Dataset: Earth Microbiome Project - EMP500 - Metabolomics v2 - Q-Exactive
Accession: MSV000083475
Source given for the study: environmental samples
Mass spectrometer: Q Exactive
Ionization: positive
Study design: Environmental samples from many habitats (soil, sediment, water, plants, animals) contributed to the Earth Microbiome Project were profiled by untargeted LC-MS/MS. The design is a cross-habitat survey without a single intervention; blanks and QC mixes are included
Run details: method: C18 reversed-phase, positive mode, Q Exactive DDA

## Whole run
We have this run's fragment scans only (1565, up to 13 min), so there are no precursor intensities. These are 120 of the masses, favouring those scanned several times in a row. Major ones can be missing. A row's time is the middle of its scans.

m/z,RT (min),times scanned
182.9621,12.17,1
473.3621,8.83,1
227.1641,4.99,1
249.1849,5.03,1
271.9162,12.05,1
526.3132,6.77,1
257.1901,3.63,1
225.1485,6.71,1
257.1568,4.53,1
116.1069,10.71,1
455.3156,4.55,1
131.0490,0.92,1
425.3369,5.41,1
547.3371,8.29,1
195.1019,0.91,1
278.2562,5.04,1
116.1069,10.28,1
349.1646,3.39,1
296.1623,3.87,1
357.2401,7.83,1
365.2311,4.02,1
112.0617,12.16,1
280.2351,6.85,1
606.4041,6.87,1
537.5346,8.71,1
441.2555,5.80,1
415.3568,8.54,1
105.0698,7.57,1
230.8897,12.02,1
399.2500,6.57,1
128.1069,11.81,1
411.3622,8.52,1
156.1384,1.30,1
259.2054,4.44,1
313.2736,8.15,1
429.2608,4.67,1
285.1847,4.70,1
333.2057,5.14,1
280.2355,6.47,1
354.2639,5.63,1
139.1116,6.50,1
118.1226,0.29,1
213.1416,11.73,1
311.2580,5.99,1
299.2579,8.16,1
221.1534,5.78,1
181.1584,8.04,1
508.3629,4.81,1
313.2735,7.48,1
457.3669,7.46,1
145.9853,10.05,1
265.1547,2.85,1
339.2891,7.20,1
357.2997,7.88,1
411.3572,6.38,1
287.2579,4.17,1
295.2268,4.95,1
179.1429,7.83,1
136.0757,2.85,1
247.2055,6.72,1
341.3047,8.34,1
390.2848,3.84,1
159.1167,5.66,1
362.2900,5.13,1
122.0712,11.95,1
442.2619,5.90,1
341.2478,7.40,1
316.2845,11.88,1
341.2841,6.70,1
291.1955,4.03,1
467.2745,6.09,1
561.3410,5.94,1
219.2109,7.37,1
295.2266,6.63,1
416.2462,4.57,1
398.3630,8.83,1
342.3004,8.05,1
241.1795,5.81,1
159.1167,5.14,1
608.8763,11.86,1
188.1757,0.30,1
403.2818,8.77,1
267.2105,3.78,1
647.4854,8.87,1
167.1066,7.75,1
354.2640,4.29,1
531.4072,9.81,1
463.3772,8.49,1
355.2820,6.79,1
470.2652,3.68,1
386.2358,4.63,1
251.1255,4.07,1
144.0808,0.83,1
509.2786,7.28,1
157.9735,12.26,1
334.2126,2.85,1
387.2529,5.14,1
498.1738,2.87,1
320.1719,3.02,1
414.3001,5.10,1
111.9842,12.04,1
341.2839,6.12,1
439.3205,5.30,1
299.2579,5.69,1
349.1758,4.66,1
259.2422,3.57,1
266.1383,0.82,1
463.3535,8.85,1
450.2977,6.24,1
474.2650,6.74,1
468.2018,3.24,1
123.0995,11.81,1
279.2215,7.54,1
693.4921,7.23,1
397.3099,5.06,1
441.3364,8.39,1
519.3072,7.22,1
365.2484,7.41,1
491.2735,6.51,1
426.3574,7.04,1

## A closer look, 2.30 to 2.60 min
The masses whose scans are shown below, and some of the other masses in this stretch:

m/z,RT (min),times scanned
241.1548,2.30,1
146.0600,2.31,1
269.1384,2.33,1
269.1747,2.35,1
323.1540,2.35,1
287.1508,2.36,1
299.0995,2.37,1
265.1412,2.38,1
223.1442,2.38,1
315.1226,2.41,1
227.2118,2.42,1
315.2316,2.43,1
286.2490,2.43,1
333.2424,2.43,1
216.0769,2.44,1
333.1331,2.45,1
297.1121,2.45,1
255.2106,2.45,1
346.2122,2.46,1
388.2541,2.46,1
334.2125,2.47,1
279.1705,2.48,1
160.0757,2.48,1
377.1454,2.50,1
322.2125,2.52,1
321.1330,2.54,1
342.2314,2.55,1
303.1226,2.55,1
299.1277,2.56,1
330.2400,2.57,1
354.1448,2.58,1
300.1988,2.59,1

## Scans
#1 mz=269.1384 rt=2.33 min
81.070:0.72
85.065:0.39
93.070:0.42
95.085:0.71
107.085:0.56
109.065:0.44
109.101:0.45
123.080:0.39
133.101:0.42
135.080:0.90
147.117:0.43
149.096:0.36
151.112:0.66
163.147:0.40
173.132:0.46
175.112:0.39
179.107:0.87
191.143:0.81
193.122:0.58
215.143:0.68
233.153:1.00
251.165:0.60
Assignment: Ion formula probably C14H21O5+. Another ion of the same compound would help confirm this.
Fragment ions:
193.122 = C12H17O2+
191.143 = C13H19O+
179.107 = C11H15O2+
175.112 = C12H15O+
173.132 = C13H17+
163.147 = C12H19+
151.112 = C10H15O+
149.096 = C10H13O+
135.080 = C9H11O+
123.080 = C8H11O+
109.101 = C8H13+
109.065 = C7H9O+
107.085 = C8H11+
95.085 = C7H11+
93.070 = C7H9+
85.065 = C5H9O+
81.070 = C6H9+

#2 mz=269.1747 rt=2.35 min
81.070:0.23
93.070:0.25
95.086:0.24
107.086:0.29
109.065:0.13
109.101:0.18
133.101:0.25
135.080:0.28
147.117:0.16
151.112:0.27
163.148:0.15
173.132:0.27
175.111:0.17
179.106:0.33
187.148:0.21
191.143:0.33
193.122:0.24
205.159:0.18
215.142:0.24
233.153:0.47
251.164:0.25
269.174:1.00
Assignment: Ion C15H25O4+, likely [M+H]+ of C15H24O4; structure open.
Fragment ions:
269.174 = C15H25O4+ (precursor)
251.164 = C15H23O3+
233.153 = C15H21O2+
215.142 = C15H19O+
205.159 = C14H21O+
193.122 = C12H17O2+
191.143 = C13H19O+
187.148 = C14H19+
179.106 = C11H15O2+
175.111 = C12H15O+
173.132 = C13H17+
163.148 = C12H19+
151.112 = C10H15O+
135.080 = C9H11O+
109.101 = C8H13+
109.065 = C7H9O+
107.086 = C8H11+
95.086 = C7H11+
93.070 = C7H9+
81.070 = C6H9+
Chance of each structure for C15H24O4 [M+H]+:
Deoxydihydro-artemisinin, CC1CCC2C(C)C(O)OC3OC4(C)CCC1C32O4: 10%
CC1CCC2C(C)COC3OC4(C)CCC1C32OO4: 3%
something else: 87%

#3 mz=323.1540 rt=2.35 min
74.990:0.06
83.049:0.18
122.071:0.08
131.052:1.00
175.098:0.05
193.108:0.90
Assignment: Low-mass fragments fit 122.071 C6H8N3+, 83.049 C5H7O+. Ranked ion formulas (unconfirmed): C15H23N4O2S+ 0.10.

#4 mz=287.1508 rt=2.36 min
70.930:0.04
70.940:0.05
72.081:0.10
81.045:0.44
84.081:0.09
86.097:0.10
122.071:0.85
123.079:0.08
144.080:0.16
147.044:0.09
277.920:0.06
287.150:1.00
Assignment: Low-mass fragments fit 144.080 C10H10N+, 122.071 C6H8N3+, 86.097 C5H12N+, 84.081 C5H10N+, 81.045 C4H5N2+, 72.081 C4H10N+. Ranked ion formulas (unconfirmed): C15H19N4O2+ 0.28.

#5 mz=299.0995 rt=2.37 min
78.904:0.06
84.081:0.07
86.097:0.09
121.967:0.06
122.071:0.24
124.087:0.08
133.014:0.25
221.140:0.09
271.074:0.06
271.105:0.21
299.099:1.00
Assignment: Neutral losses: CO to 271.105. Ranked ion formulas (unconfirmed): C12H19N4OS2+ 0.67. Top candidate: [M+H]+ of C12H18N4OS2. If C12H19N4OS2+: fragment formulas: 271.105 C11H19N4S2+, 124.087 C6H10N3+, 122.071 C6H8N3+, 86.097 C5H12N+, 84.081 C5H10N+.

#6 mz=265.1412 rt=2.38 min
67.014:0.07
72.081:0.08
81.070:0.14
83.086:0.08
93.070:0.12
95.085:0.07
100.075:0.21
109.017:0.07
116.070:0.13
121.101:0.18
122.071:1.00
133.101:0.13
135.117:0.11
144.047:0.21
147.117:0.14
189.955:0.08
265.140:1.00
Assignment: Low-mass fragments fit 122.071 C6H8N3+, 116.070 C5H10NO2+, 100.075 C5H10NO+, 95.085 C7H11+, 93.070 C7H9+, 83.086 C6H11+, 81.070 C6H9+, 72.081 C4H10N+.

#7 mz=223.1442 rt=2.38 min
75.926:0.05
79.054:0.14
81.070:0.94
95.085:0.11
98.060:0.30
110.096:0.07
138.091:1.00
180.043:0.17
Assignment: The ion is C12H19N2O2+.
Fragment ions:
138.091 = C8H12NO+
110.096 = C7H12N+
98.060 = C5H8NO+
95.085 = C7H11+
81.070 = C6H9+
79.054 = C6H7+

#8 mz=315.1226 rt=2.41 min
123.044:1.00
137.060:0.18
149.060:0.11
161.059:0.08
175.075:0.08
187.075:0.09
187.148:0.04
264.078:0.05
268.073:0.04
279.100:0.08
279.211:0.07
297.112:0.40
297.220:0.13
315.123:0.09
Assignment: Ion C18H19O5+, likely [M+H]+ of C18H18O5; structure open.
Fragment ions:
315.123 = C18H19O5+ (precursor)
297.112 = C18H17O4+
187.075 = C12H11O2+
175.075 = C11H11O2+
161.059 = C10H9O2+
149.060 = C9H9O2+
137.060 = C8H9O2+
123.044 = C7H7O2+

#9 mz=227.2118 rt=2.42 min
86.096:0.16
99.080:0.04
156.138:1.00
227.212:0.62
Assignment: Ion C13H27N2O+, likely [M+H]+ of C13H26N2O; structure open.
Fragment ions:
227.212 = C13H27N2O+ (precursor)
156.138 = C9H18NO+
99.080 = C6H11O+
86.096 = C5H12N+
Chance of each structure for C13H26N2O [M+H]+:
CCCCCC(=O)NCCCN1CCCC1 (in silico): 14%
something else: 86%

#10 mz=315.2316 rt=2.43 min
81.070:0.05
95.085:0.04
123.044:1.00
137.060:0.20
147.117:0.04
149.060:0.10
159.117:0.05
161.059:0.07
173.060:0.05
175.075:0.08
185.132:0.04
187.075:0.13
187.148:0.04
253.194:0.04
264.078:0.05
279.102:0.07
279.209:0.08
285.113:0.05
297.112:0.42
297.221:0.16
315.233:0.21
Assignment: The ion is C21H31O2+.
Fragment ions:
315.233 = C21H31O2+ (precursor)
297.221 = C21H29O+
253.194 = C19H25+
187.148 = C14H19+
187.075 = C12H11O2+
185.132 = C14H17+
175.075 = C11H11O2+
173.060 = C11H9O2+
161.059 = C10H9O2+
159.117 = C12H15+
149.060 = C9H9O2+
137.060 = C8H9O2+
123.044 = C7H7O2+
95.085 = C7H11+
81.070 = C6H9+

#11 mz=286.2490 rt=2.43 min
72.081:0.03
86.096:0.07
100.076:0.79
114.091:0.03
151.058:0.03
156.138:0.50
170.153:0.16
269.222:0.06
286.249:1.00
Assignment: Ion C15H32N3O2+, likely [M+H]+ of C15H31N3O2; structure open.
Fragment ions:
286.249 = C15H32N3O2+ (precursor)
269.222 = C15H29N2O2+
170.153 = C10H20NO+
156.138 = C9H18NO+
114.091 = C6H12NO+
100.076 = C5H10NO+
86.096 = C5H12N+
72.081 = C4H10N+
Chance of each structure for C15H31N3O2 [M+H]+:
CCCCCC(=O)NCCCCNCCCNC(C)=O (in silico): 9%
CC(=O)NCCCCNCCCNC(=O)C(C)C(C)C (in silico): 4%
CCCCCC(=O)NCCCNCCCCNC(C)=O (in silico): 4%
CC(=O)NCCCNCCCCNC(=O)C(C)C(C)C (in silico): 3%
something else: 80%

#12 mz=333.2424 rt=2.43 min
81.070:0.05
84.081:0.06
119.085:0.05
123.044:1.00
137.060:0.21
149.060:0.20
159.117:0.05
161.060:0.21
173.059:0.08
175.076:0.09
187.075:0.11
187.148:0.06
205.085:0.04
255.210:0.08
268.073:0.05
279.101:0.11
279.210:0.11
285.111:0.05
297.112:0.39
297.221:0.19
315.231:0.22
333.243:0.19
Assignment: The ion is C21H33O3+.
Fragment ions:
333.243 = C21H33O3+ (precursor)
315.231 = C21H31O2+
297.221 = C21H29O+
279.210 = C21H27+
255.210 = C19H27+
205.085 = C12H13O3+
187.148 = C14H19+
175.076 = C11H11O2+
173.059 = C11H9O2+
161.060 = C10H9O2+
159.117 = C12H15+
149.060 = C9H9O2+
137.060 = C8H9O2+
123.044 = C7H7O2+
119.085 = C9H11+
81.070 = C6H9+

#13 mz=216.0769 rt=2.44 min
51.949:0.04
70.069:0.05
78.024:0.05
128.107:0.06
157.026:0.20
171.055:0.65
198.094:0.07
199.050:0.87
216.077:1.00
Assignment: Ion C11H10N3O2+, likely [M+H]+ of C11H9N3O2; structure open.
Fragment ions:
216.077 = C11H10N3O2+ (precursor)
199.050 = C11H7N2O2+
171.055 = C10H7N2O+

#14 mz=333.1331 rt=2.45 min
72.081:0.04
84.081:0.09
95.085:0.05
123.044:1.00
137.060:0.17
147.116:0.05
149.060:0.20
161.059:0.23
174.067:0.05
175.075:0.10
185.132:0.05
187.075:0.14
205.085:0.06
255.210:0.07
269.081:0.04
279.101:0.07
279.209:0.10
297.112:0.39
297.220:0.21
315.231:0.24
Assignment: Ion C18H21O6+, likely [M+H]+ of C18H20O6; structure open.
Fragment ions:
297.112 = C18H17O4+
279.101 = C18H15O3+
269.081 = C16H13O4+
205.085 = C12H13O3+
187.075 = C12H11O2+
185.132 = C14H17+
175.075 = C11H11O2+
161.059 = C10H9O2+
149.060 = C9H9O2+
137.060 = C8H9O2+
123.044 = C7H7O2+
95.085 = C7H11+
Chance of each structure for C18H20O6 [M+H]+:
OCC1C(Cc2ccc(O)c(O)c2)COC1c1ccc(O)c(O)c1 (in silico): 9%
OCC(=Cc1ccc(O)c(O)c1)C(CO)Cc1ccc(O)c(O)c1: 6%
something else: 85%

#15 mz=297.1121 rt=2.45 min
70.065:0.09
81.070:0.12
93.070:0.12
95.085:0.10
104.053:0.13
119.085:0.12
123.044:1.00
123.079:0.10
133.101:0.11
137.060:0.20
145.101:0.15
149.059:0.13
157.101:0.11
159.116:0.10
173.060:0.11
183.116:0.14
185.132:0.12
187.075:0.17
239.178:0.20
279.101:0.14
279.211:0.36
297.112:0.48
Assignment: Comes out with scan 8, and together they fit one molecule, C18H18O5, as [M+H]+ there and [M+H-H2O]+ here. That would make the ion C18H17O4+.
Fragment ions:
297.112 = C18H17O4+ (precursor)
279.101 = C18H15O3+
187.075 = C12H11O2+
183.116 = C14H15+
173.060 = C11H9O2+
157.101 = C12H13+
149.059 = C9H9O2+
145.101 = C11H13+
137.060 = C8H9O2+
123.044 = C7H7O2+
119.085 = C9H11+
95.085 = C7H11+
93.070 = C7H9+
81.070 = C6H9+
Chance of each structure for C18H16O4 [M+H]+:
5,6,11,12-tetrahydrotetracene-1,4,7,10-tetrol, Oc1ccc(O)c2c1CC1=C(C2)Cc2c(O)ccc(O)c2C1: 6%
5,6,6a,7-tetrahydrobenzo[a]anthracene-3,4,9,10-tetrol, Oc1cc2c(cc1O)CC1CCc3c(ccc(O)c3O)C1=C2: 6%
something else: 88%

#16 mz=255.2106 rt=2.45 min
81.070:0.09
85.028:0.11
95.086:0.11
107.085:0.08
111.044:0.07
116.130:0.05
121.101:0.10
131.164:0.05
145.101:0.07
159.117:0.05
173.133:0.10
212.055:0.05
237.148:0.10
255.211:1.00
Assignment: Ion formula probably C19H27+.
Fragment ions:
255.211 = C19H27+ (precursor)
173.133 = C13H17+
159.117 = C12H15+
145.101 = C11H13+
107.085 = C8H11+
95.086 = C7H11+
81.070 = C6H9+

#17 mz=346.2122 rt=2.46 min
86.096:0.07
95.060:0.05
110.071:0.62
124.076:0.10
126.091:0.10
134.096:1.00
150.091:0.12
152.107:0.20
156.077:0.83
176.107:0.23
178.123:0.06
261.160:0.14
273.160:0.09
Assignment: The ion is C19H28N3O3+. A better scan would help confirm this.
Fragment ions:
273.160 = C16H21N2O2+
261.160 = C15H21N2O2+
178.123 = C11H16NO+
176.107 = C11H14NO+
156.077 = C6H10N3O2+
152.107 = C9H14NO+
150.091 = C9H12NO+
134.096 = C9H12N+
126.091 = C7H12NO+
124.076 = C7H10NO+
110.071 = C5H8N3+
95.060 = C5H7N2+
86.096 = C5H12N+

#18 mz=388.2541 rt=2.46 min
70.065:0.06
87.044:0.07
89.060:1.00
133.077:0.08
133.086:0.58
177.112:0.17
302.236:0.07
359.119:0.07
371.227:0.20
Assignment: [M+NH4]+ of C16H34O9, probably Octaethylene glycol, OCCOCCOCCOCCOCCOCCOCCOCCO.
Fragment ions:
371.227 = C16H35O9+
177.112 = C8H17O4+
89.060 = C4H9O2+
87.044 = C4H7O2+
Chance of each structure for C16H34O9 [M+NH4]+:
Octaethylene glycol, OCCOCCOCCOCCOCCOCCOCCOCCO: 89%
something else: 11%

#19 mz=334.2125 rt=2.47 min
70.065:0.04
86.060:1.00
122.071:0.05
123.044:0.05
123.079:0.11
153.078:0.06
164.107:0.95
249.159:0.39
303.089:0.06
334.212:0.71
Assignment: Ion C18H28N3O3+, likely [M+H]+ of C18H27N3O3; structure open.
Fragment ions:
334.212 = C18H28N3O3+ (precursor)
249.159 = C14H21N2O2+
164.107 = C10H14NO+
123.079 = C6H9N3+•
123.044 = C7H7O2+
122.071 = C6H8N3+
86.060 = C4H8NO+
70.065 = C4H8N+

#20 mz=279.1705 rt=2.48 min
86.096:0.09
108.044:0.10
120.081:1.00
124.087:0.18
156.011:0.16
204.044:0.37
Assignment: Ion C15H23N2O3+, likely [M+H]+ of C15H22N2O3; structure open. Likely class: Carboxylic acids and derivatives.
Fragment ions:
120.081 = C8H10N+
108.044 = C6H6NO+
86.096 = C5H12N+
Chance of each structure for C15H22N2O3 [M+H]+:
H-Phe-Leu-OH, CC(C)CC(NC(=O)C(N)Cc1ccccc1)C(=O)O: 6%
Phenylalanylisoleucine, CCC(C)C(NC(=O)C(N)Cc1ccccc1)C(=O)O: 4%
something else: 90%

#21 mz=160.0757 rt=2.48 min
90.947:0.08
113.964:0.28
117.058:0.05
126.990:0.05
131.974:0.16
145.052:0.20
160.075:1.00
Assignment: The ion is C10H10NO+.

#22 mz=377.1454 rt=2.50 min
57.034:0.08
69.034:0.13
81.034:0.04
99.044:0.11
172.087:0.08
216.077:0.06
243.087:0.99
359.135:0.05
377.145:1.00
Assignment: Putatively Riboflavin (C17H20N4O6, [M+H]+): Cc1cc2nc3c(=O)[nH]c(=O)nc-3n(CC(O)C(O)C(O)CO)c2cc1C.
Fragment ions:
377.145 = C17H21N4O6+ (precursor)
359.135 = C17H19N4O5+
243.087 = C12H11N4O2+
216.077 = C11H10N3O2+
172.087 = C10H10N3+
99.044 = C5H7O2+
81.034 = C5H5O+
69.034 = C4H5O+
57.034 = C3H5O+

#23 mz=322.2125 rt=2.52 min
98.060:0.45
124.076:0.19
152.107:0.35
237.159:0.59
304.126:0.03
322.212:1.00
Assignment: Ion C17H28N3O3+, likely [M+H]+ of C17H27N3O3; structure open.
Fragment ions:
322.212 = C17H28N3O3+ (precursor)
237.159 = C13H21N2O2+
152.107 = C9H14NO+
124.076 = C7H10NO+
98.060 = C5H8NO+

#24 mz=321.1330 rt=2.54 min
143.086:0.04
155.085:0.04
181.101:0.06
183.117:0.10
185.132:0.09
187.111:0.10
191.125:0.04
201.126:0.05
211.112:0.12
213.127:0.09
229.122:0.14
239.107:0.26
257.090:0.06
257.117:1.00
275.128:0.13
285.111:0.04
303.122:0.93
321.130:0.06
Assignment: Ion C17H21O6+, likely [M+H]+ of C17H20O6; structure open.
Fragment ions:
321.130 = C17H21O6+ (precursor)
303.122 = C17H19O5+
285.111 = C17H17O4+
275.128 = C16H19O4+
257.117 = C16H17O3+
239.107 = C16H15O2+
229.122 = C15H17O2+
213.127 = C15H17O+
211.112 = C15H15O+
187.111 = C13H15O+
185.132 = C14H17+
183.117 = C14H15+
181.101 = C14H13+
155.085 = C12H11+
143.086 = C11H11+
Chance of each structure for C17H20O6 [M+H]+:
CC12C(=O)OC3CC4=C(O)C(=O)CCC4C4(CCC1(O)OC4)C32: 7%
CCC1OC(=O)C2=C1CC1OC(=O)C3(C)C(O)C4OC4C2(C)C13: 4%
something else: 89%

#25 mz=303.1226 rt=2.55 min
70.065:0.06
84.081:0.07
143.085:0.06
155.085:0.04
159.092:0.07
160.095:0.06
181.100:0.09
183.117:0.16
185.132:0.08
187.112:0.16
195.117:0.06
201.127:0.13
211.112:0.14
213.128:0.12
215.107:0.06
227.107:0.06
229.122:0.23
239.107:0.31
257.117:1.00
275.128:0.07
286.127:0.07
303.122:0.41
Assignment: Comes out with scan 24, and together they fit one molecule, C17H20O6, as [M+H]+ there and [M+H-H2O]+ here. That would make the ion C17H19O5+.
Fragment ions:
303.122 = C17H19O5+ (precursor)
275.128 = C16H19O4+
257.117 = C16H17O3+
239.107 = C16H15O2+
229.122 = C15H17O2+
227.107 = C15H15O2+
215.107 = C14H15O2+
213.128 = C15H17O+
211.112 = C15H15O+
201.127 = C14H17O+
195.117 = C15H15+
187.112 = C13H15O+
185.132 = C14H17+
183.117 = C14H15+
181.100 = C14H13+
155.085 = C12H11+
143.085 = C11H11+

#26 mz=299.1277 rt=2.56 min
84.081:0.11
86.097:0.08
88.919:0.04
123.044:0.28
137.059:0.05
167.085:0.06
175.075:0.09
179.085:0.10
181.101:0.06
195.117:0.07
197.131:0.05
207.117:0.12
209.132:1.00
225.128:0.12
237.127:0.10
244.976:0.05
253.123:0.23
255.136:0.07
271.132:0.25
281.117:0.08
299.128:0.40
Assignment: Ion C18H19O4+; neutral C18H18O4, RDBE 10; structure open.
Fragment ions:
299.128 = C18H19O4+ (precursor)
281.117 = C18H17O3+
271.132 = C17H19O3+
253.123 = C17H17O2+
237.127 = C17H17O+
225.128 = C16H17O+
209.132 = C16H17+
207.117 = C16H15+
195.117 = C15H15+
181.101 = C14H13+
179.085 = C14H11+
175.075 = C11H11O2+
167.085 = C13H11+
137.059 = C8H9O2+
123.044 = C7H7O2+

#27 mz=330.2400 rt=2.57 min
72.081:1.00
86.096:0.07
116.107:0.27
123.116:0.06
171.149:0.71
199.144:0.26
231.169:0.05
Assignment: The ion is C19H33NNaO2+. Another ion of the same compound would help confirm this.
Fragment ions:
123.116 = C9H15+
116.107 = C6H14NO+
86.096 = C5H12N+
72.081 = C4H10N+

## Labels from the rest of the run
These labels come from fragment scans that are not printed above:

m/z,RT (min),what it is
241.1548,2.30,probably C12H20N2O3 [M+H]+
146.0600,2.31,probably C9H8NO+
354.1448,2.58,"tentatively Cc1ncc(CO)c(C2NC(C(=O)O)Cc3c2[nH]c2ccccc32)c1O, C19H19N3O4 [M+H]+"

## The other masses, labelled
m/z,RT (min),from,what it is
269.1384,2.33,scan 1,tentatively C14H21O5+
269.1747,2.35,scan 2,probably C15H24O4 [M+H]+
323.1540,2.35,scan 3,unknown
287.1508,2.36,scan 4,unknown
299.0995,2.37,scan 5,unknown
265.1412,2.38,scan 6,unknown
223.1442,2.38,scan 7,C12H19N2O2+
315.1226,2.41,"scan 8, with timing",probably [M+H-H2O]+ of the molecule that gives 333.1331 (C18H20O6)
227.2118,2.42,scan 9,probably C13H26N2O [M+H]+
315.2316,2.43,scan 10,C21H31O2+
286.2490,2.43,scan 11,probably C15H31N3O2 [M+H]+
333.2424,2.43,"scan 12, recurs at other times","C21H33O3+ (perhaps background, or a peak's tail)"
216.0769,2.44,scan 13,probably C11H9N3O2 [M+H]+
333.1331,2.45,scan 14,probably C18H20O6 [M+H]+
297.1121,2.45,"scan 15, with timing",probably [M+H-2H2O]+ of the molecule that gives 333.1331 (C18H20O6)
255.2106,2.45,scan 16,tentatively C19H27+
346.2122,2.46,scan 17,probably C19H28N3O3+
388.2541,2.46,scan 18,"likely Octaethylene glycol, C16H34O9 [M+NH4]+, usually a lab contaminant"
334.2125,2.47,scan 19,probably C18H27N3O3 [M+H]+
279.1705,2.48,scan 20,probably C15H22N2O3 [M+H]+
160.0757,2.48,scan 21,probably C10H10NO+
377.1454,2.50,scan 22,"putatively Riboflavin, C17H20N4O6 [M+H]+"
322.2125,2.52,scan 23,probably C17H27N3O3 [M+H]+
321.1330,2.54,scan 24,probably C17H20O6 [M+H]+
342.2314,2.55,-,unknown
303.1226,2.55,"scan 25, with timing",probably [M+H-H2O]+ of the molecule that gives 321.1330 (C17H20O6)
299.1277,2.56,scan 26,C18H19O4+
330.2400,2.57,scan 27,probably C19H33NNaO2+
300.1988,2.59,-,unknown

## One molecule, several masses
- At 2.45 min, 3 masses probably come from one molecule, C18H20O6: 333.1331 [M+H]+, 315.1226 [M+H-H2O]+ and 297.1121 [M+H-2H2O]+.
- At 2.54 min, 2 masses probably come from one molecule, C17H20O6: 321.1330 [M+H]+ and 303.1226 [M+H-H2O]+.